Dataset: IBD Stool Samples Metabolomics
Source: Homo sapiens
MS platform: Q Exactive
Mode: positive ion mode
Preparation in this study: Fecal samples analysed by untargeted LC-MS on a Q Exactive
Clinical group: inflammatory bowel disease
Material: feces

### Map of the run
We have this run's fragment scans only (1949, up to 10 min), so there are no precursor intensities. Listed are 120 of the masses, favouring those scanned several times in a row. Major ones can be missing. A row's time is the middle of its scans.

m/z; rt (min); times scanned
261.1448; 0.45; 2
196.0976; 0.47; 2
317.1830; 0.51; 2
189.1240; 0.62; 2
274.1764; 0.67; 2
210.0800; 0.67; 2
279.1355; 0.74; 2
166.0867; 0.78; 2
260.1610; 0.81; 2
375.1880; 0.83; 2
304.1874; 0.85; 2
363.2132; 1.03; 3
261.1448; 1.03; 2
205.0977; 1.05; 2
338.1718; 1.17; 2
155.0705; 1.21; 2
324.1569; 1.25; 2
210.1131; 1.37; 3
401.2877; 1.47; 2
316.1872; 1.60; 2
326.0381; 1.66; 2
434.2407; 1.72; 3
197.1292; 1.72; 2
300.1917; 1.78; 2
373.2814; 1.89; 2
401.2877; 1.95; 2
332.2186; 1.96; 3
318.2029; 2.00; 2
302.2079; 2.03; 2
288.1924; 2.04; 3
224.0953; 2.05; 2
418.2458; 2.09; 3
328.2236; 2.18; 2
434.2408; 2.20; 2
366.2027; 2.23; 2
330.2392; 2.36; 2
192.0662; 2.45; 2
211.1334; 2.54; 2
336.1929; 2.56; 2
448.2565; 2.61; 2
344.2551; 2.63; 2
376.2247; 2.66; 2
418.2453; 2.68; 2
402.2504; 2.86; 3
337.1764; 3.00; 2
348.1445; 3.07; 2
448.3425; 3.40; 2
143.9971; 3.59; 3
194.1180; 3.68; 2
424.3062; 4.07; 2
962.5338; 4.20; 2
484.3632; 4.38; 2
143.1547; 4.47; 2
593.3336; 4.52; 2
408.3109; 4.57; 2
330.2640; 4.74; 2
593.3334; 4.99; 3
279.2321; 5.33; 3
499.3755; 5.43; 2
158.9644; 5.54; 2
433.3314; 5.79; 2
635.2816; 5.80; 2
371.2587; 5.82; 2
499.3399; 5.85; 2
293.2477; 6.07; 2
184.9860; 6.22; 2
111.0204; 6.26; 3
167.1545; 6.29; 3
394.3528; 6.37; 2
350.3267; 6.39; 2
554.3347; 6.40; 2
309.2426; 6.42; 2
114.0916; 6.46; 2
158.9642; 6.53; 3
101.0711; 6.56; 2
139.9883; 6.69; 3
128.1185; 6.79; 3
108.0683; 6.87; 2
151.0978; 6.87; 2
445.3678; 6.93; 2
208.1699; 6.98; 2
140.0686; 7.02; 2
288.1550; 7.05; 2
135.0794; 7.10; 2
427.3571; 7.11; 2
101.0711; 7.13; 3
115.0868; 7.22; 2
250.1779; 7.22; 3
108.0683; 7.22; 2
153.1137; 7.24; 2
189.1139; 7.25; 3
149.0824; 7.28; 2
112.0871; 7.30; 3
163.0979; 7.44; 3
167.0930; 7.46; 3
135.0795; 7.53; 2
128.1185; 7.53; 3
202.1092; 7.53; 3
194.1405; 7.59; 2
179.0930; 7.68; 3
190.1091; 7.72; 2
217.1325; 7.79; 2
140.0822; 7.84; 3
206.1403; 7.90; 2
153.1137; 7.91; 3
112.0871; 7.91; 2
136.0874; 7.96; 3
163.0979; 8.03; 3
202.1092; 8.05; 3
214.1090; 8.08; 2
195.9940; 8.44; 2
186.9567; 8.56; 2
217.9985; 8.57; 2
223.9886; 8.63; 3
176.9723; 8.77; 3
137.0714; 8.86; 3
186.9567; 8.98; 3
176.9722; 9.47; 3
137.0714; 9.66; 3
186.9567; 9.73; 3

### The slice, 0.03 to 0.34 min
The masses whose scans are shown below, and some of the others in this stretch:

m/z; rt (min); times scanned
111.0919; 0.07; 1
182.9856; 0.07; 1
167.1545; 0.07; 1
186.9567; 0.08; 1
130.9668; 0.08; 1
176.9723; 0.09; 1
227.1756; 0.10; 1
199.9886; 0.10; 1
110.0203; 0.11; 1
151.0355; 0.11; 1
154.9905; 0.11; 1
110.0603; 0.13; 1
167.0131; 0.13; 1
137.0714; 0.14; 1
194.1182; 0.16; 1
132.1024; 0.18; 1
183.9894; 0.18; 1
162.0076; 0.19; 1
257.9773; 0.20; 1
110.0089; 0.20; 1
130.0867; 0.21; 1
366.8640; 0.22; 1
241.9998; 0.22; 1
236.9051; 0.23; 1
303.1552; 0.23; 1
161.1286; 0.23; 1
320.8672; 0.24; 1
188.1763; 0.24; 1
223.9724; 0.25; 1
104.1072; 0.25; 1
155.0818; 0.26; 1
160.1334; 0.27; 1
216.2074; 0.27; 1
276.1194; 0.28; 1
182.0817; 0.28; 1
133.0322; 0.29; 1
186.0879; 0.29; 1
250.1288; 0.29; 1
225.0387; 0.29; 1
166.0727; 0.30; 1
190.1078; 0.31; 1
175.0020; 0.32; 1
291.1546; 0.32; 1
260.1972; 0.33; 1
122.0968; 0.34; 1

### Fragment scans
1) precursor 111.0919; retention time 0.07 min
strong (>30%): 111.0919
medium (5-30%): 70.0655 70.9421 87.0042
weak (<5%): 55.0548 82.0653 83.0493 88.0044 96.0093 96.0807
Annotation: Best ion formula, uncertain: C6H11N2+. The call may need more than this one scan.

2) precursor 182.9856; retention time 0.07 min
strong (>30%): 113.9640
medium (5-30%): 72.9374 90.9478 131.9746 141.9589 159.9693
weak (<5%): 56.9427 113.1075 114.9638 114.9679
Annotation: Likely inorganic or metal-containing ion.

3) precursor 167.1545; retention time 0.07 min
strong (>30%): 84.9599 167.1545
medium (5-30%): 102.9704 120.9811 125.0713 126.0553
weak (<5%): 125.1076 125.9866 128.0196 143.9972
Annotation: Best ion formula, uncertain: C10H19N2+. The call may need more than this one scan. Much of the strong signal is not assigned to this ion.

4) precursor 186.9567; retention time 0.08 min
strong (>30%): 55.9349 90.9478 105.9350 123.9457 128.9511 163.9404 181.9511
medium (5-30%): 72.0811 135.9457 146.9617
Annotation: Likely inorganic or metal-containing ion.

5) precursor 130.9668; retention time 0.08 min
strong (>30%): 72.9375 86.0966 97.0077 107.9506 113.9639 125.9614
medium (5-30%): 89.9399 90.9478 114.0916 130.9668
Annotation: Reads as iron adduct ion (FeC2H5NO2+).

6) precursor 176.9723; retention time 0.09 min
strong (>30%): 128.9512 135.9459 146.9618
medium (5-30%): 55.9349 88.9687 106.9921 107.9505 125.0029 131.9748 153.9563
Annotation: Likely inorganic or metal-containing ion.

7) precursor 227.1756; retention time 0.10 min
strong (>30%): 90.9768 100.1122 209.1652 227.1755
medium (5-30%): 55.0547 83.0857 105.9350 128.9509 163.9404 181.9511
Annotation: Assigned product ions: 209.1652 C12H21N2O+, 100.1122 C6H14N+, 83.0857 C6H11+, 55.0547 C4H7+. Best ion formula, uncertain: C12H23N2O2+.
Chance of each structure for C12H22N2O2 [M+H]+:
- 1,8-diazacyclotetradecane-2,7-dione, O=C1CCCCC(=O)NCCCCCCN1 (0.24)
- something else (0.76)

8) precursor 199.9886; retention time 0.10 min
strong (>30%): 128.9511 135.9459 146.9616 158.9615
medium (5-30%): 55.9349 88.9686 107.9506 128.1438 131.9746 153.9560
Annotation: Likely inorganic or metal-containing ion.

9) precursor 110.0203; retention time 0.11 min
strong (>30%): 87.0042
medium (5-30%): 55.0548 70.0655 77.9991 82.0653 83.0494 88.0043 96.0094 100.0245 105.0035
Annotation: Likely inorganic or metal-containing ion.

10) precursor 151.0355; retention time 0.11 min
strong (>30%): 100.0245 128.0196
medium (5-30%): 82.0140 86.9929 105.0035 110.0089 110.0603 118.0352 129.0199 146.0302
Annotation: Reads as magnesium adduct ion (MgC5H7N2O2+).

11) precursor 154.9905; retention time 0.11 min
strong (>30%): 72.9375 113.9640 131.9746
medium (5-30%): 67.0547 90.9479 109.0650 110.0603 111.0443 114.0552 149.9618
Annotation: Reads as iron adduct ion (FeC4H7N2O+).

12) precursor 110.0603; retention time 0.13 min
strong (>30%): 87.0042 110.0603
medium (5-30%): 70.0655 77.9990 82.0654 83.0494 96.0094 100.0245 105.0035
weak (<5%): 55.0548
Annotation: Best ion formula, uncertain: C6H8NO+. A better scan would help confirm this.

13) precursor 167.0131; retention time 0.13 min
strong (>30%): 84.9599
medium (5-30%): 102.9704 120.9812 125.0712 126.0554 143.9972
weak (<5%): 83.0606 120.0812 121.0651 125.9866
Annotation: Likely inorganic or metal-containing ion.

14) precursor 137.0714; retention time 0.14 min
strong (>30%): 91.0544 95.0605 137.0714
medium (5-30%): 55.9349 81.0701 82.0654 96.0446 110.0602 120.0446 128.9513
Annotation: The ion is C7H9N2O+.

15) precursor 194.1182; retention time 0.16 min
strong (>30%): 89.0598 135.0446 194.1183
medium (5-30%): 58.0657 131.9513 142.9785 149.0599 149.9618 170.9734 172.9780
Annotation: The ion is C11H16NO2+. A better scan would help confirm this.

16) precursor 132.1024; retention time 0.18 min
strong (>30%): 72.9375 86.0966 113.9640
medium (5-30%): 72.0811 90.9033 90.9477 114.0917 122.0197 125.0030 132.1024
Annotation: Fragment formulas: 114.0917 C6H12NO+, 86.0966 C5H12N+, 72.0811 C4H10N+. Likely formula C6H13NO2 ([M+H]+, ion C6H14NO2+). Much of the strong signal is not assigned to this ion.

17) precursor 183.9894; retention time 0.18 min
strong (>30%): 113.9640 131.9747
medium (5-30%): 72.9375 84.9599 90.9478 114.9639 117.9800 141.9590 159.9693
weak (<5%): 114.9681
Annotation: Likely inorganic or metal-containing ion.

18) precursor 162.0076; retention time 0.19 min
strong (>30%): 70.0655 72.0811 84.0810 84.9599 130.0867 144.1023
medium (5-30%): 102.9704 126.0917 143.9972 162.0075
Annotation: Reads as magnesium adduct ion (MgC3H8NO3S+). A better scan would help confirm this.

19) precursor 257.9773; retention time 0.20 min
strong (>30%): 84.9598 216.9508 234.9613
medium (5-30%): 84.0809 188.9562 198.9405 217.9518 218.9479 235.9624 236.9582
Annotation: Likely inorganic or metal-containing ion.

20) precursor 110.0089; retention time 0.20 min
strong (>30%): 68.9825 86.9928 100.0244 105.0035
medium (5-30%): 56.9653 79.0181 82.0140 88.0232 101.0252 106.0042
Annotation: Reads as magnesium adduct ion (MgC3H4NO2+).

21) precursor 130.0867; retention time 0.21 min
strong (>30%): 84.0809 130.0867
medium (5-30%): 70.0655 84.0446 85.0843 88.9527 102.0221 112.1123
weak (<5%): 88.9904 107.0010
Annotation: Likely formula C6H11NO2 ([M+H]+, ion C6H12NO2+). Class: Carboxylic acids and derivatives. A better scan would help confirm this.
Chance of each structure for C6H11NO2 [M+H]+:
- Pipecolic acid, O=C(O)C1CCCCN1 (0.11)
- cycloleucine, NC1(C(=O)O)CCCC1 (0.04)
- 2-iminohexanoic acid, CCCCC(=N)C(=O)O (0.03)
- something else (0.82)

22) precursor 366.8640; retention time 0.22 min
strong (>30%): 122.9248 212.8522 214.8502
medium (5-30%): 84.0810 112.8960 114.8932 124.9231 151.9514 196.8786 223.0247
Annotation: Likely inorganic or metal-containing ion.

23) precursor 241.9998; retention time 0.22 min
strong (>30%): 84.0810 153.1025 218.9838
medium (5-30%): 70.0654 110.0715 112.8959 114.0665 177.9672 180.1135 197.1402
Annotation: Likely inorganic or metal-containing ion. A better scan would help confirm this.

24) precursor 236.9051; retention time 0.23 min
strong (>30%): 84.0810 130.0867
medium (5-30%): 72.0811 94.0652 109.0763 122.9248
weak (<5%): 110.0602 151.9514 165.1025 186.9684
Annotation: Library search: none. No formula scored well.

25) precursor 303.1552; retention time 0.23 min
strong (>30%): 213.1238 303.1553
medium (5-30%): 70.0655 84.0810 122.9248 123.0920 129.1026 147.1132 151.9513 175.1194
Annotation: Best ion formula, uncertain: C13H23N2O6+. The call may need more than this one scan.
Chance of each structure for C13H22N2O6 [M+H]+:
- Mycosporine glutaminol, COC1=C(NC(CO)CCC(N)=O)CC(O)(CO)CC1=O (0.39)
- Mycosporine-ornithine, COC1=C(NCCCC(N)C(=O)O)CC(O)(CO)CC1=O (0.04)
- something else (0.57)

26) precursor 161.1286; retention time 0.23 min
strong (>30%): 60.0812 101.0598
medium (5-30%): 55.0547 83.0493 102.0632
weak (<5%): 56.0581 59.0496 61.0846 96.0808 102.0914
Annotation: The ion is C7H17N2O2+.

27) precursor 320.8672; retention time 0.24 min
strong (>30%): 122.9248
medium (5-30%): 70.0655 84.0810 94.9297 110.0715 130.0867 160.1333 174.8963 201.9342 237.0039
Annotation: Likely inorganic or metal-containing ion. A better scan would help confirm this.

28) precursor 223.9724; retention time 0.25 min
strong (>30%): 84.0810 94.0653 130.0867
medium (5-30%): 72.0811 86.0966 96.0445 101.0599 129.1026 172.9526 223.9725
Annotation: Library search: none. No formula scored well.

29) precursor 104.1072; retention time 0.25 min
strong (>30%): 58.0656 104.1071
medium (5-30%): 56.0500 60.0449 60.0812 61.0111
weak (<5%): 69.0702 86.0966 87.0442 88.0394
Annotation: Best structure, with high confidence: Choline, C[N+](C)(C)CCO (C5H14NO, [M]+). Class: Organonitrogen compounds.
Chance of each structure for C5H14NO [M]+:
- Choline, C[N+](C)(C)CCO (0.91)
- something else (0.09)

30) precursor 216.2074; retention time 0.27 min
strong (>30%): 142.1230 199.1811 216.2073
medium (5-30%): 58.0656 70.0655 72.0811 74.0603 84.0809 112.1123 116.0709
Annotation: Peaks explained: 199.1811 C11H23N2O+, 142.1230 C8H16NO+, 112.1123 C7H14N+. Likely formula C11H25N3O ([M+H]+, ion C11H26N3O+). Class: Carboximidic acids and derivatives.
Chance of each structure for C11H25N3O [M+H]+:
- CC(C)C(=O)NCCCCNCCCN (in silico) (0.08)
- CCCC(=O)NCCCCNCCCN (in silico) (0.04)
- something else (0.88)

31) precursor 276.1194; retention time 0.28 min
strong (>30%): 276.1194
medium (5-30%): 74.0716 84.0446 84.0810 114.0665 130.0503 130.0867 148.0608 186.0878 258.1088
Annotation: Fragments: 84.0810 C5H10N+, 84.0446 C4H6NO+. Best ion formula, uncertain: C10H18N3O6+. Class: Carboxylic acids and derivatives.

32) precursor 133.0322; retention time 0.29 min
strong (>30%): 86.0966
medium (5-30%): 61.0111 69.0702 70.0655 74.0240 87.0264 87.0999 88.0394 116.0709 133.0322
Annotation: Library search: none. No formula scored well. Neutral losses: CH2O2 to 87.0264. Fragments with one fitting formula: 69.0702 C5H9+.

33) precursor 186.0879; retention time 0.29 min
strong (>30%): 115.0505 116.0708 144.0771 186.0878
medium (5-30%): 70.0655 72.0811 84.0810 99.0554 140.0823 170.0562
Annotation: Best ion formula, uncertain: C7H12N3O3+.
Chance of each structure for C7H11N3O3 [M+H]+:
- N=C(N)C(=O)N1CCCC1C(=O)O (in silico) (0.11)
- something else (0.89)

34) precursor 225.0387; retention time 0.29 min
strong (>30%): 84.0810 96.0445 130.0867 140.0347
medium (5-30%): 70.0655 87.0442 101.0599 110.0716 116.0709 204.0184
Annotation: Best ion formula, uncertain: C6H10KN4O3+. Another ion of the same compound would help confirm this.

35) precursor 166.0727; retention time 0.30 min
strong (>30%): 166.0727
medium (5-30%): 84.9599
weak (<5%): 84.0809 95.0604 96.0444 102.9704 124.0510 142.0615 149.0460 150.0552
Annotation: Likely formula C6H7N5O ([M+H]+, ion C6H8N5O+).

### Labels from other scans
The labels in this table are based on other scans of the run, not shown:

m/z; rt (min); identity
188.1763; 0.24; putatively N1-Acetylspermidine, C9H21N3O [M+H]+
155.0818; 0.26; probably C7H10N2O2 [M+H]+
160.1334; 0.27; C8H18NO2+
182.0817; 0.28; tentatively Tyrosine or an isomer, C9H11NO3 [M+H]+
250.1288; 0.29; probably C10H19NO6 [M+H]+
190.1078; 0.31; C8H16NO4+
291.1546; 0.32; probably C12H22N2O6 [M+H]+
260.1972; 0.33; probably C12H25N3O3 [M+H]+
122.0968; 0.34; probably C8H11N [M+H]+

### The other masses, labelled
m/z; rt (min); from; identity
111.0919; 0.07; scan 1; tentatively C6H11N2+
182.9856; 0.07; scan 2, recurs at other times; probably an inorganic or metal-containing ion (perhaps background, or a peak's tail)
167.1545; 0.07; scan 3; tentatively C10H19N2+ (the spectrum may be mixed)
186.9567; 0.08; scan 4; probably an inorganic or metal-containing ion
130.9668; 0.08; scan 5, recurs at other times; probably an iron adduct ion (perhaps background, or a peak's tail)
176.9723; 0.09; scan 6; probably an inorganic or metal-containing ion
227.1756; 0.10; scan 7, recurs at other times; tentatively C12H23N2O2+ (perhaps background, or a peak's tail)
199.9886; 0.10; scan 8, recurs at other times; probably an inorganic or metal-containing ion (perhaps background, or a peak's tail)
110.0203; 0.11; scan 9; probably an inorganic or metal-containing ion
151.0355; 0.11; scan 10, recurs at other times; probably a magnesium adduct ion (perhaps background, or a peak's tail)
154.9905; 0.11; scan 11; probably an iron adduct ion
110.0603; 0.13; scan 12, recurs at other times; tentatively C6H8NO+ (perhaps background, or a peak's tail)
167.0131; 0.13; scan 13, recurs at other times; probably an inorganic or metal-containing ion (perhaps background, or a peak's tail)
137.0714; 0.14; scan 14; C7H9N2O+
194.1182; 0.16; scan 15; probably C11H16NO2+
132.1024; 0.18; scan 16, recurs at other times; probably C6H13NO2 [M+H]+ (the spectrum may be mixed) (perhaps background, or a peak's tail)
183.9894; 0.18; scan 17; probably an inorganic or metal-containing ion
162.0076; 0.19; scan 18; probably a magnesium adduct ion
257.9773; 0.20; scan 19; probably an inorganic or metal-containing ion
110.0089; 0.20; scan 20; probably a magnesium adduct ion
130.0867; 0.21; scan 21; probably C6H11NO2 [M+H]+
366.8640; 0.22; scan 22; probably an inorganic or metal-containing ion
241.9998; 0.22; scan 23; probably an inorganic or metal-containing ion
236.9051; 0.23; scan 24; not assigned
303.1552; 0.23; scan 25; tentatively C13H23N2O6+
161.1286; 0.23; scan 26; C7H17N2O2+
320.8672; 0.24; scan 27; probably an inorganic or metal-containing ion
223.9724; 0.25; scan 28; not assigned
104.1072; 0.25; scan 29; Choline, C5H14NO [M]+
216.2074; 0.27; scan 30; probably C11H25N3O [M+H]+
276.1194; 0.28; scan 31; tentatively C10H18N3O6+
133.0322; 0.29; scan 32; not assigned
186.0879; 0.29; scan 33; tentatively C7H12N3O3+
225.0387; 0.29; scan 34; tentatively C6H10KN4O3+
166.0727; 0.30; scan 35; probably C6H7N5O [M+H]+
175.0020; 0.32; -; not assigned